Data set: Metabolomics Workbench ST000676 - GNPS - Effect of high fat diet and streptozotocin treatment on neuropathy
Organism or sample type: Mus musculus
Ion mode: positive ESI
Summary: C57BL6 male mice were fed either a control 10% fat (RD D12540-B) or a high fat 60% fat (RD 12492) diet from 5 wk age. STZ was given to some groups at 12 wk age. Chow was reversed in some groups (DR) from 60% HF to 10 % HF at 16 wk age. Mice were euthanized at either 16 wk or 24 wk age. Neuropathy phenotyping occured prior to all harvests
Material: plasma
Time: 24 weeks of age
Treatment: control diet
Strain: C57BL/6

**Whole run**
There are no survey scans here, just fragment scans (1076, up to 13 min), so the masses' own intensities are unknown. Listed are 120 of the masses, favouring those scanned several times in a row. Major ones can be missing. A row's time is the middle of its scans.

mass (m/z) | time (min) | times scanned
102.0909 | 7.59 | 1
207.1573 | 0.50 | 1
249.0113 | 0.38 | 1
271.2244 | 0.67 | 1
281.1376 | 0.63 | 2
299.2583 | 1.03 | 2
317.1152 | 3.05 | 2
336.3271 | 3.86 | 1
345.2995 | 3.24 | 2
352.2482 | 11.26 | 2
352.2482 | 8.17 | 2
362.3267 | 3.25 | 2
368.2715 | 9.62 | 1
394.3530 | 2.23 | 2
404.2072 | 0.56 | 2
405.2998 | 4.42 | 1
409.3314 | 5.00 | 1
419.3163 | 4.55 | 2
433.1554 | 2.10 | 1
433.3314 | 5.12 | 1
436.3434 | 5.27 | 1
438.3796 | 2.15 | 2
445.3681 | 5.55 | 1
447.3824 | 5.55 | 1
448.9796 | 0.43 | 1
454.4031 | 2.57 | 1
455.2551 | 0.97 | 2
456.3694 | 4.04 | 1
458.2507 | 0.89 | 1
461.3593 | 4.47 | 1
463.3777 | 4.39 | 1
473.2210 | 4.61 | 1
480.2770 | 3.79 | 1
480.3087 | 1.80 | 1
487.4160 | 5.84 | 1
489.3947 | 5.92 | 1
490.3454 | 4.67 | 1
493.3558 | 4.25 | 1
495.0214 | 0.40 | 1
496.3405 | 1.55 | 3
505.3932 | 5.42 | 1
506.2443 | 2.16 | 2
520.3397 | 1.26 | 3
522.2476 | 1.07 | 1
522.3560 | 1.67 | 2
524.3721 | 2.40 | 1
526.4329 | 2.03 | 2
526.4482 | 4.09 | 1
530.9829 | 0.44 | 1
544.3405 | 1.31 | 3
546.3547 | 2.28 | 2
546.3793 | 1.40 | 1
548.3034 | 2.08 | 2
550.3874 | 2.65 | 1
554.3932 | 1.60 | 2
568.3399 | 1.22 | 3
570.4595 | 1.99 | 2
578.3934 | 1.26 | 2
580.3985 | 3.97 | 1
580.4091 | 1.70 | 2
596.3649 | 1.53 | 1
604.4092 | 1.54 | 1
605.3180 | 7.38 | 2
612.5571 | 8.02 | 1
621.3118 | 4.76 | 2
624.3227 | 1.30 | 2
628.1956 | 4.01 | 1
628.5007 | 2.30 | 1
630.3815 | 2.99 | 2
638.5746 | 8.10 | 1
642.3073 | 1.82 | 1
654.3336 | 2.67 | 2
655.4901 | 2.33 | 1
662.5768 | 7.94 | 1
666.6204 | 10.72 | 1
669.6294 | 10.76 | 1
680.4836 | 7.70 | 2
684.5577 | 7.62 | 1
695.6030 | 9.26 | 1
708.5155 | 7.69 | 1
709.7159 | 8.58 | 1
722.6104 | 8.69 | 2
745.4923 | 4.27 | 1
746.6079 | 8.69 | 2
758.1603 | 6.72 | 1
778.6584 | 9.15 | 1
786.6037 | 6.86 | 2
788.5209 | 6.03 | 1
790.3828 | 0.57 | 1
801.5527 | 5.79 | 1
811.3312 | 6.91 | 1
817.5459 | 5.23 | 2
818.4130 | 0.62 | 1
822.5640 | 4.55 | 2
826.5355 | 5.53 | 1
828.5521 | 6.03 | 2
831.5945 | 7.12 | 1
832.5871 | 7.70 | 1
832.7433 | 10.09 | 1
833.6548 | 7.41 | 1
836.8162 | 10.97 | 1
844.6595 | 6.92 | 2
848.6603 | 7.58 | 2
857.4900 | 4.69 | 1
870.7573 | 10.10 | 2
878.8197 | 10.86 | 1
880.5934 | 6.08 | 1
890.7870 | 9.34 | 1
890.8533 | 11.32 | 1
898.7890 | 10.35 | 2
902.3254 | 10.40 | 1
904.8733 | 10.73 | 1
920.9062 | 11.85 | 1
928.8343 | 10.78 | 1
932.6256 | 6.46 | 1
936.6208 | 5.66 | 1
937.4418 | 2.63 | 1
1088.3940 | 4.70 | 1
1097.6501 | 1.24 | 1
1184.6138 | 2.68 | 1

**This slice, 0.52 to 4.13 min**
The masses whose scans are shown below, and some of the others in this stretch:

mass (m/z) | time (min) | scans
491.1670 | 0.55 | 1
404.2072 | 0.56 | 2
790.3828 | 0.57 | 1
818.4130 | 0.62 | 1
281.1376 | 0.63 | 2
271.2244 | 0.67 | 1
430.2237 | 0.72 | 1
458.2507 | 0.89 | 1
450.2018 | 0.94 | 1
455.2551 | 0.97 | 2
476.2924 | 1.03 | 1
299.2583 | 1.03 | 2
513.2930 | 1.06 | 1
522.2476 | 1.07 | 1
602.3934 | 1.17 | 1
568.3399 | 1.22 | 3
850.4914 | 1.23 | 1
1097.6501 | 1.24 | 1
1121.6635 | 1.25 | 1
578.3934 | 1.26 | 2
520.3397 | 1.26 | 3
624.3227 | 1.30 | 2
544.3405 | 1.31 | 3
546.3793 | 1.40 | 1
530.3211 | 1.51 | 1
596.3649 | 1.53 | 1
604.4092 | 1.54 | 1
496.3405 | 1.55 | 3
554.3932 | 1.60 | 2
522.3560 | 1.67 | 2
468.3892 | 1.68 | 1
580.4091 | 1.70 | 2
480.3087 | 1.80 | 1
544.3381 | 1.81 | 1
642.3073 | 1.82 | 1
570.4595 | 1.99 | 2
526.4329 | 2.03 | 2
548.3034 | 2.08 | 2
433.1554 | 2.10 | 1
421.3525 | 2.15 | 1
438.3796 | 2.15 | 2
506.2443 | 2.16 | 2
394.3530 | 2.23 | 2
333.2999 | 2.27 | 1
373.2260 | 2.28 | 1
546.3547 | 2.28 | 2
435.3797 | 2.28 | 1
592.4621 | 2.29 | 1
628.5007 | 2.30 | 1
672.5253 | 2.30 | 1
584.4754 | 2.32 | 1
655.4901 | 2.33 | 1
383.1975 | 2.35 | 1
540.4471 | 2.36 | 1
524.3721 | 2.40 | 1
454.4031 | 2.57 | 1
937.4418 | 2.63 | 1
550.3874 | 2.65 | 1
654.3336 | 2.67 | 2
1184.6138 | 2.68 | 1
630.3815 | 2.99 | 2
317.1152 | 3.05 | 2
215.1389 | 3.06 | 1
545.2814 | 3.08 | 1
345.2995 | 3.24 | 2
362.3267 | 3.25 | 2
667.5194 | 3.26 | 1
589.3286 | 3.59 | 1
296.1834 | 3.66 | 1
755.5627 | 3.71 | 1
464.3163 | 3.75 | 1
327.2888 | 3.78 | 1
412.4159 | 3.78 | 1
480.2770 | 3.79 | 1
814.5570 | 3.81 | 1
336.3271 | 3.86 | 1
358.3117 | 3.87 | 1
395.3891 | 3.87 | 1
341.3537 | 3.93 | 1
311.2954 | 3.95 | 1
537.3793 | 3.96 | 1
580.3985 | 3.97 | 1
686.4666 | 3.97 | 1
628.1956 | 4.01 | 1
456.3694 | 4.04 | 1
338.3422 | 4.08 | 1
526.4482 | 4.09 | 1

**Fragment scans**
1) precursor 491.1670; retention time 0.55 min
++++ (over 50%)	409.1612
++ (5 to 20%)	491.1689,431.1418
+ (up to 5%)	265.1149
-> Tentative formulas, best first: C23H27N2O10+, score 0.22. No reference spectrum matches.

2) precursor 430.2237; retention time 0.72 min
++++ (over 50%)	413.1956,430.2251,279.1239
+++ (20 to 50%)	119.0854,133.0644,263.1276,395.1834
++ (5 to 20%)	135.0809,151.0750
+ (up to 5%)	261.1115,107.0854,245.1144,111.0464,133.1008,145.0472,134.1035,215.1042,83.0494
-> Likely formula C24H28O6 ([M+NH4]+, ion C24H32NO6+).
Assigned peaks: 430.2251 C24H32NO6+ (precursor) | 413.1956 C24H29O6+ (NH3 lost) | 395.1834 C24H27O5+ (H2O + NH3 lost) | 279.1239 C15H19O5+ | 263.1276 C15H19O4+ | 261.1115 C15H17O4+ | 151.0750 C9H11O2+ | 135.0809 C9H11O+ | 133.0644 C9H9O+ | 119.0854 C9H11+ | 107.0854 C8H11+

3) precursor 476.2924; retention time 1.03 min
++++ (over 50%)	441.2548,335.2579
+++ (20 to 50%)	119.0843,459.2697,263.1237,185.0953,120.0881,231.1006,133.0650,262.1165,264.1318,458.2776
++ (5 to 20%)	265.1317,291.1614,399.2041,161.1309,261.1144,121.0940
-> Best ion formula, uncertain: C29H38N3O3+.
Assigned peaks: 458.2776 C29H36N3O2+ (H2O lost) | 441.2548 C29H33N2O2+ (H2O + NH3 lost) | 399.2041 C26H27N2O2+ | 291.1614 C20H21NO+• | 265.1317 C17H17N2O+ | 262.1165 C13H16N3O3+ | 231.1006 C14H15O3+ | 185.0953 C13H13O+ | 133.0650 C9H9O+ | 119.0843 C9H11+

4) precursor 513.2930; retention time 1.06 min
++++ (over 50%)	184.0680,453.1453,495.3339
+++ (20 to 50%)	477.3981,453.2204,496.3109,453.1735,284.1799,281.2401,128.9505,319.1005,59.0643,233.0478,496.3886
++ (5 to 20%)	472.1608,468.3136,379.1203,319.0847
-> No confident formula. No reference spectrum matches.

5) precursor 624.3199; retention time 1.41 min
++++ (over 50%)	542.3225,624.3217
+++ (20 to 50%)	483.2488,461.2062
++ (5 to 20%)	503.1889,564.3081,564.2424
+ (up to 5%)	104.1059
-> Tentative formulas, best first: C35H46NO9+, score 0.16. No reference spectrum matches.

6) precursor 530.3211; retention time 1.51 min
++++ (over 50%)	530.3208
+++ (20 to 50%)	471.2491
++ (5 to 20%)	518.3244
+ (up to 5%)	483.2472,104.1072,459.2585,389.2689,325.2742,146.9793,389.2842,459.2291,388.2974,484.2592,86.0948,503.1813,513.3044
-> Best ion formula, uncertain: C25H50NNaO7P+. Likely class: Glycerophospholipids.
Assigned peaks: 530.3208 C25H50NNaO7P+ (precursor) | 471.2491 C22H41NaO7P+ (C3H9N lost) | 389.2689 C24H37O4+ | 325.2742 C20H37O3+ | 104.1072 C5H14NO+

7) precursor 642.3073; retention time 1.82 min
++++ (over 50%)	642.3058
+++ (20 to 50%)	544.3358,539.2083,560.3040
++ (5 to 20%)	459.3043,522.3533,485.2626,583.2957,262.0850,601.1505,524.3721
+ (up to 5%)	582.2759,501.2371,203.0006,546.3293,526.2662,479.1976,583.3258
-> Best ion formula, uncertain: C38H44NO8+. Another ion of the same compound would help confirm this.

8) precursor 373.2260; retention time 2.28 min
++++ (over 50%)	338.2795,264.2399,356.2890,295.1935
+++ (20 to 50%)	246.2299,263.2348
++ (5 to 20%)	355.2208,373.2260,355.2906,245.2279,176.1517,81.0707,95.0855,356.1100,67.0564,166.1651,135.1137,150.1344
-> Small ions: 95.0855 C7H11+, 81.0707 C6H9+. No confident formula. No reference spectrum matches.

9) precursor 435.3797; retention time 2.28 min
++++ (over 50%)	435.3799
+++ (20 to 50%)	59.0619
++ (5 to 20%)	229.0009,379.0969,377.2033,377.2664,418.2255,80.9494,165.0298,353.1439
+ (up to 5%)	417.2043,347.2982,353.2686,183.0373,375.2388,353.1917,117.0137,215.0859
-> Ion formula C23H51N2O5+; adduct and structure open. Another ion of the same compound would help confirm this.

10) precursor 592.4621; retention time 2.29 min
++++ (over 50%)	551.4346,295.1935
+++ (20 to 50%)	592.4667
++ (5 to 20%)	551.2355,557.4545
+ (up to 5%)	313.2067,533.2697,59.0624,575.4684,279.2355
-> Tentative formulas, best first: C32H66NO6S+, score 0.11. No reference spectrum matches.

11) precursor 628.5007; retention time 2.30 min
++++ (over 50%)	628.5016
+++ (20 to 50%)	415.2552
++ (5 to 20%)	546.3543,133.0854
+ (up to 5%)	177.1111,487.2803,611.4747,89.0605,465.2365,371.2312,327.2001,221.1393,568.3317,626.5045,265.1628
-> Likely formula C32H66O10 ([M+NH4]+, ion C32H70NO10+). Likely class: Organooxygen compounds.
Possible structures for C32H66O10 [M+NH4]+ (probability): 44% CCCCCCCCCCCCCCOCCOCCOCCOCCOCCOCCOCCOCCOCCO | 3% CCCCCCCCCCCCC(C)OCCOCCOCCOCCOCCOCCOCCOCCOCCO (in silico) | 53% other
Assigned peaks: 628.5016 C32H70NO10+ (precursor) | 611.4747 C32H67O10+ (NH3 lost) | 415.2552 C18H39O10+ | 327.2001 C14H31O8+ | 221.1393 C10H21O5+ | 177.1111 C8H17O4+ | 133.0854 C6H13O3+ | 89.0605 C4H9O2+

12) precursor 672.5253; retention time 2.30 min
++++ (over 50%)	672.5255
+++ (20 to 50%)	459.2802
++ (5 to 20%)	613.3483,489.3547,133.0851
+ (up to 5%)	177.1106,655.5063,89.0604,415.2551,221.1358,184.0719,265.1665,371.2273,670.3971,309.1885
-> Likely formula C34H70O11 ([M+NH4]+, ion C34H74NO11+). Likely class: Organooxygen compounds.
Possible structures for C34H70O11 [M+NH4]+ (probability): 35% CCCCCCCCCCCCCCOCCOCCOCCOCCOCCOCCOCCOCCOCCOCCO | 5% CCCCCCCCCCCCC(C)OCCOCCOCCOCCOCCOCCOCCOCCOCCOCCO (in silico) | 60% other
Assigned peaks: 672.5255 C34H74NO11+ (precursor) | 459.2802 C20H43O11+ | 415.2551 C18H39O10+ | 177.1106 C8H17O4+ | 133.0851 C6H13O3+ | 89.0604 C4H9O2+

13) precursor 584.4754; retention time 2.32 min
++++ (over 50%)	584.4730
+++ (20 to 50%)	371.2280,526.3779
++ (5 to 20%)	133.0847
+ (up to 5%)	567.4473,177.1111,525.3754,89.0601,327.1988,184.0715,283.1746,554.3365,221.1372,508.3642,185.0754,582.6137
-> Tentatively CCCCCCCCCCCCCCOCCOCCOCCOCCOCCOCCOCCOCCO or a related isomer (C30H62O9, [M+NH4]+). Likely class: Organooxygen compounds.
Possible structures for C30H62O9 [M+NH4]+ (probability): 39% CCCCCCCCCCCCCCOCCOCCOCCOCCOCCOCCOCCOCCO | 5% CCCCCCCCCCCCC(C)OCCOCCOCCOCCOCCOCCOCCOCCO (in silico) | 56% other
Assigned peaks: 584.4730 C30H66NO9+ (precursor) | 567.4473 C30H63O9+ (NH3 lost) | 371.2280 C16H35O9+ | 327.1988 C14H31O8+ | 177.1111 C8H17O4+ | 133.0847 C6H13O3+ | 89.0601 C4H9O2+

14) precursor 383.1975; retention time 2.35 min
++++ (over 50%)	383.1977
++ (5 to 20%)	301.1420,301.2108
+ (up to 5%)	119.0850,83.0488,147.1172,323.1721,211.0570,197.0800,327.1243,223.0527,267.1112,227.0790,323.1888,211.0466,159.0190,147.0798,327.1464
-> Small ions: 147.1172 C11H15+, 119.0850 C9H11+. No confident formula. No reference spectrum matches.

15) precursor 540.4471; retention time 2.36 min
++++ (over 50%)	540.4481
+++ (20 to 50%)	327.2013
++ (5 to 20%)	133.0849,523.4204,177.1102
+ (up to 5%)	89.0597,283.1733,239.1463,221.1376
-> Likely formula C28H58O8 ([M+NH4]+, ion C28H62NO8+).
Possible structures for C28H58O8 [M+NH4]+ (probability): 26% CCCCCCCCCCCCCCOCCOCCOCCOCCOCCOCCOCCO | 6% CCCCCCCCCCCCC(C)OCCOCCOCCOCCOCCOCCOCCO (in silico) | 68% other
Assigned peaks: 540.4481 C28H62NO8+ (precursor) | 523.4204 C28H59O8+ (NH3 lost) | 327.2013 C14H31O8+

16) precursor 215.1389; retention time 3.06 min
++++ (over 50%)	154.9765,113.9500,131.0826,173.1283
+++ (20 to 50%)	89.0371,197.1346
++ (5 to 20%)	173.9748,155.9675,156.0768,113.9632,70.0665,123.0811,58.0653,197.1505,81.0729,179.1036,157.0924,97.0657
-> Neutral losses: C2H2O to 173.1283. Small ions: 123.0811 C8H11O+, 97.0657 C6H9O+, 58.0653 C3H8N+. No confident formula. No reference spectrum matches.

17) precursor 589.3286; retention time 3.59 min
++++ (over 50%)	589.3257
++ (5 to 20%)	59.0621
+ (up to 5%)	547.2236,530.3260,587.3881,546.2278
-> Best ion formula, uncertain: C35H45N2O6+. Another ion of the same compound would help confirm this.

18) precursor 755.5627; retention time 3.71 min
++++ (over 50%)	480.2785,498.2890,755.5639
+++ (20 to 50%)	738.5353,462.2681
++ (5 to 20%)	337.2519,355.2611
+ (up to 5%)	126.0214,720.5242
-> Neutral losses: NH3 to 738.5353. Tentative formulas, best first: C51H71N4O+, score 0.10. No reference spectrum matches.

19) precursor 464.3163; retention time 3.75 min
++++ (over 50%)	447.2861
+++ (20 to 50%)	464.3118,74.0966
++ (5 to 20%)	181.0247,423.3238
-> Neutral losses: NH3 to 447.2861. Small ions: 74.0966 C4H12N+. Tentative formulas, best first: C23H47NO6P+, score 0.43; C25H42N3O5+, score 0.18. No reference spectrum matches.

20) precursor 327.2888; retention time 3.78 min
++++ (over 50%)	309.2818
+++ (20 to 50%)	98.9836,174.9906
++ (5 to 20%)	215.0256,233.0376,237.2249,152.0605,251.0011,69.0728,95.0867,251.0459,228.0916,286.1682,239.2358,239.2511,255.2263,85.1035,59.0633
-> Best ion formula, uncertain: C20H39O3+. The call may need more than this one scan.

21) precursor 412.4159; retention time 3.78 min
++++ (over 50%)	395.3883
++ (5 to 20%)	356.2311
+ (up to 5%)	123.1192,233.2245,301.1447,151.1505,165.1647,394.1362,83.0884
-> Best ion formula, uncertain: C26H54NO2+. Another ion of the same compound would help confirm this.
Assigned peaks: 395.3883 C26H51O2+ (NH3 lost)

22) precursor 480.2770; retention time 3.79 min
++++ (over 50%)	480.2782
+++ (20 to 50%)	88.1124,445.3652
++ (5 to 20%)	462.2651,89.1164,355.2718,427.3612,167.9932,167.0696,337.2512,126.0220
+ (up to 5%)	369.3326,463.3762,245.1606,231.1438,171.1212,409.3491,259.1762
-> Neutral losses: H2O to 462.2651. Small ions: 88.1124 C5H14N+. No confident formula. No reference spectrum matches.

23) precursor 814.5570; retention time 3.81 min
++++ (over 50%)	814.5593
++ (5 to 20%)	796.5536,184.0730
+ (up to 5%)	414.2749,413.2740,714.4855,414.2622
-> Likely formula C44H80NO10P ([M+H]+, ion C44H81NO10P+). Likely class: Glycerophospholipids.
Assigned peaks: 814.5593 C44H81NO10P+ (precursor) | 796.5536 C44H79NO9P+ (H2O lost) | 414.2749 C22H41NO4P+ | 184.0730 C5H15NO4P+

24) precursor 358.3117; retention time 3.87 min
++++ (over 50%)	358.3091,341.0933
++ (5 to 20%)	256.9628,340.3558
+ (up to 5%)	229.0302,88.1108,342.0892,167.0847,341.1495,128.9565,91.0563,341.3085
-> Best ion formula, uncertain: C22H41NNaO+. Another ion of the same compound would help confirm this.

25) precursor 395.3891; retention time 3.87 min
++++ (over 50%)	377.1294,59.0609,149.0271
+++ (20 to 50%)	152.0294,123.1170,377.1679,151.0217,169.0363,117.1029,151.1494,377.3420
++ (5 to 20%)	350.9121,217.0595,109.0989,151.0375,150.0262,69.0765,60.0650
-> Small ions: 123.1170 C9H15+, 117.1029 C5H13N2O+, 59.0609 C2H7N2+. No confident formula. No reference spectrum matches.

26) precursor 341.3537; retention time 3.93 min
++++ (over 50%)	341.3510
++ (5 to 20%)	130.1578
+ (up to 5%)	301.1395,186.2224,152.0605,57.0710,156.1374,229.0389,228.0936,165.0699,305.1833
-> Likely formula C21H44N2O ([M+H]+, ion C21H45N2O+). Likely class: Organic carbonic acids and derivatives.
Possible structures for C21H44N2O [M+H]+ (probability): 46% 1,1-dibutyl-3-dodecylurea, CCCCCCCCCCCCNC(=O)N(CCCC)CCCC | 54% other
Assigned peaks: 341.3510 C21H45N2O+ (precursor) | 186.2224 C12H28N+ | 156.1374 C9H18NO+ | 130.1578 C8H20N+ | 57.0710 C4H9+

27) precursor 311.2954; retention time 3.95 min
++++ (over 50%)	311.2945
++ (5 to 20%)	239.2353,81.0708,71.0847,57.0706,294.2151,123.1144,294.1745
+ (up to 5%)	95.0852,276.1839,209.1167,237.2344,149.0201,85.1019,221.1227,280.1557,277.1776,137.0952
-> Ion formula C20H39O2+; adduct and structure open.
Assigned peaks: 311.2945 C20H39O2+ (precursor) | 239.2353 C16H31O+ (C4H8O lost) | 137.0952 C9H13O+ | 95.0852 C7H11+ | 85.1019 C6H13+ | 81.0708 C6H9+ | 71.0847 C5H11+ | 57.0706 C4H9+

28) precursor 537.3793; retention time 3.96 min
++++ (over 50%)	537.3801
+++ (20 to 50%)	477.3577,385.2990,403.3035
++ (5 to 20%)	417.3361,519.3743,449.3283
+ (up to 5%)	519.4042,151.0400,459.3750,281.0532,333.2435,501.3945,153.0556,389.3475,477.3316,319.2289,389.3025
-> Best ion formula, uncertain: C31H53O7+.
Assigned peaks: 537.3801 C31H53O7+ (precursor) | 477.3577 C29H49O5+ (C2H4O2 lost) | 449.3283 C27H45O5+ (C4H8O2 lost) | 417.3361 C27H45O3+ | 403.3035 C22H43O6+ | 389.3025 C25H41O3+ | 333.2435 C21H33O3+ | 319.2289 C20H31O3+ | 153.0556 C8H9O3+ | 151.0400 C8H7O3+

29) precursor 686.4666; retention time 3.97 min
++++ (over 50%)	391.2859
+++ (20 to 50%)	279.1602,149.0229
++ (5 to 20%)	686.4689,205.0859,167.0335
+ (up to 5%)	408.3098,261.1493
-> Best ion formula, uncertain: C40H64NO8+. Another ion of the same compound would help confirm this.
Assigned peaks: 686.4689 C40H64NO8+ (precursor) | 391.2859 C24H39O4+ | 279.1602 C16H23O4+ | 205.0859 C12H13O3+ | 167.0335 C8H7O4+ | 149.0229 C8H5O3+

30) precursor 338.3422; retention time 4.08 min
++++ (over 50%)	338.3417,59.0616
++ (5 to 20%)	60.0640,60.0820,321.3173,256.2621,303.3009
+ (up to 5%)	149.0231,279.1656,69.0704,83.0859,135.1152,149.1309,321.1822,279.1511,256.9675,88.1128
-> Ion formula C22H44NO+; adduct and structure open. This scan alone may not settle the call.

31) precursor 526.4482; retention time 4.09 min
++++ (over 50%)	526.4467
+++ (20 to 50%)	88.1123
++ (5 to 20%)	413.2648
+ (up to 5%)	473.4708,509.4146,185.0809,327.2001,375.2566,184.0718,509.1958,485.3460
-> Small ions: 88.1123 C5H14N+. Tentative formulas, best first: C31H60NO5+, score 0.45. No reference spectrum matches.

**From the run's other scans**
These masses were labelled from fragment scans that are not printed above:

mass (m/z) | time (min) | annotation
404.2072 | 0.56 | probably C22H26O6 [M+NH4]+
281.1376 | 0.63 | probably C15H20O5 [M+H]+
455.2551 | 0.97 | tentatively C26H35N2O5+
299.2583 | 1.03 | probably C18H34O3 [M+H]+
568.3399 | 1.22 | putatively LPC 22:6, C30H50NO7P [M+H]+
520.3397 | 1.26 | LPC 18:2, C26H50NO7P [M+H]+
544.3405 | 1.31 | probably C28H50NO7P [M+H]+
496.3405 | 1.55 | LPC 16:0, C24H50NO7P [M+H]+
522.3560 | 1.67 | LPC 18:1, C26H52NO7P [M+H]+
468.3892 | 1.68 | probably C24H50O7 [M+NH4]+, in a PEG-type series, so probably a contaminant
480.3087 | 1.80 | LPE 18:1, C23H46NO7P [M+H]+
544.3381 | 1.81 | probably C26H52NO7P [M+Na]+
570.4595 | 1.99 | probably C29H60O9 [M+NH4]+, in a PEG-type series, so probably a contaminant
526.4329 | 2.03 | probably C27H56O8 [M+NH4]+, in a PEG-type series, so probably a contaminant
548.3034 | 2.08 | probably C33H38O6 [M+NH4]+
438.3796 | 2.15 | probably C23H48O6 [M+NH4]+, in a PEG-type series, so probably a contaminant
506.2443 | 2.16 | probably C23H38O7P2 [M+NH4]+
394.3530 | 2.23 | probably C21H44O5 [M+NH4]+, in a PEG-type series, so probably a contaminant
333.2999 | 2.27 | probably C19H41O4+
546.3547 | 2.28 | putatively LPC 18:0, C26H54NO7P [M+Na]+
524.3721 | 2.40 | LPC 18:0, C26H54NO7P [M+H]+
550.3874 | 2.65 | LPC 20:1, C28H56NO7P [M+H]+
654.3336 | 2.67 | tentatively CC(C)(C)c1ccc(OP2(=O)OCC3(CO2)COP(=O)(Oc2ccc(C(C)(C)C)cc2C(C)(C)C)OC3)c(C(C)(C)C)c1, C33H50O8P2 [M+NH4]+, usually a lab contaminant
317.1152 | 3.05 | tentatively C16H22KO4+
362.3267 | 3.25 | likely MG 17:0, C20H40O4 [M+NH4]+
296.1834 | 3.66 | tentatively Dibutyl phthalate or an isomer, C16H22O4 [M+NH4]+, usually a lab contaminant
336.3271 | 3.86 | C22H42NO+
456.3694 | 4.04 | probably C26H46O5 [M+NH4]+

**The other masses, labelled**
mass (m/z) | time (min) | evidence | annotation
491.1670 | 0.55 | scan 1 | not assigned
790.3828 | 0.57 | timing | probably [2M+NH4]+ of the molecule that gives 404.2072 (C22H26O6)
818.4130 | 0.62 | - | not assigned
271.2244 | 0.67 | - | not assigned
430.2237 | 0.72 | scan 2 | probably C24H28O6 [M+NH4]+
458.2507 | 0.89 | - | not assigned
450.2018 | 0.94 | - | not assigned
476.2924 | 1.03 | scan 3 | tentatively C29H38N3O3+
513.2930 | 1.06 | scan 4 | not assigned
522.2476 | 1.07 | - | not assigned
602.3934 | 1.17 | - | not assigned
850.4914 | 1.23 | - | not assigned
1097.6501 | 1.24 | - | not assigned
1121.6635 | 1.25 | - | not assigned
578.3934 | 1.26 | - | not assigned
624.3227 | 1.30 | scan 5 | not assigned
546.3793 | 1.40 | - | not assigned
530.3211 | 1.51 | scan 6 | tentatively C25H50NNaO7P+
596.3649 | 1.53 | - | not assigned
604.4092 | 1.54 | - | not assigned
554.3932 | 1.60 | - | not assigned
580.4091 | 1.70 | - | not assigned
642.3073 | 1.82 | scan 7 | tentatively C38H44NO8+
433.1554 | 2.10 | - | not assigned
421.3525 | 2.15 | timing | probably [M+H]+ of the molecule that gives 438.3796 (C23H48O6), in a PEG-type series, so probably a contaminant
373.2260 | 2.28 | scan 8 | not assigned
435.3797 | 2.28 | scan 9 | probably C23H51N2O5+
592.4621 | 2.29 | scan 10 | not assigned
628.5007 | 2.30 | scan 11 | probably C32H66O10 [M+NH4]+, in a PEG-type series, so probably a contaminant
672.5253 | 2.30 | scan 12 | probably C34H70O11 [M+NH4]+, in a PEG-type series, so probably a contaminant
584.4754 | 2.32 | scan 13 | tentatively CCCCCCCCCCCCCCOCCOCCOCCOCCOCCOCCOCCOCCO or an isomer, C30H62O9 [M+NH4]+, usually a lab contaminant
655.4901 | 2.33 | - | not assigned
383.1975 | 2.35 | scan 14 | not assigned
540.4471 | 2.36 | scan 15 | probably C28H58O8 [M+NH4]+, in a PEG-type series, so probably a contaminant
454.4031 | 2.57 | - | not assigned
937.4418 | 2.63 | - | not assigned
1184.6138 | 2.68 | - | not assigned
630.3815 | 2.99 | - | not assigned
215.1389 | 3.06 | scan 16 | not assigned
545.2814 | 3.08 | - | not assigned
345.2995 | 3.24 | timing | probably [M+H]+ of the molecule that gives 362.3267 (likely MG 17:0)
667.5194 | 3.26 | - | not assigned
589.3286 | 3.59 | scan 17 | tentatively C35H45N2O6+
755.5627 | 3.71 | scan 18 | not assigned
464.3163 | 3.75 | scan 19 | not assigned
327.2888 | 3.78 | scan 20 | tentatively C20H39O3+
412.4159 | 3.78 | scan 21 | tentatively C26H54NO2+
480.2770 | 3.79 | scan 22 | not assigned
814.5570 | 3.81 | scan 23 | probably C44H80NO10P [M+H]+
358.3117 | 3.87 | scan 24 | tentatively C22H41NNaO+
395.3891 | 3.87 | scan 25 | not assigned
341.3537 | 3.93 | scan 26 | probably C21H44N2O [M+H]+
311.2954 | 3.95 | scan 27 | C20H39O2+
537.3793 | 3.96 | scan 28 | tentatively C31H53O7+
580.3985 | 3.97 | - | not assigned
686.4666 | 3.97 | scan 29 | tentatively C40H64NO8+
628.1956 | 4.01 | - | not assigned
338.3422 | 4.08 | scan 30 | probably C22H44NO+
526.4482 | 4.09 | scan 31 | not assigned

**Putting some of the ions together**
- At 0.56 min, 2 masses probably come from one molecule, C22H26O6: 404.2072 [M+NH4]+ and 790.3828 [2M+NH4]+.
- At 2.15 min, 2 masses probably come from one molecule, C23H48O6, in a PEG-type series, so probably a contaminant: 438.3796 [M+NH4]+ and 421.3525 [M+H]+.
- At 3.25 min, 2 masses probably come from one molecule, likely MG 17:0 (C20H40O4): 362.3267 [M+NH4]+ and 345.2995 [M+H]+.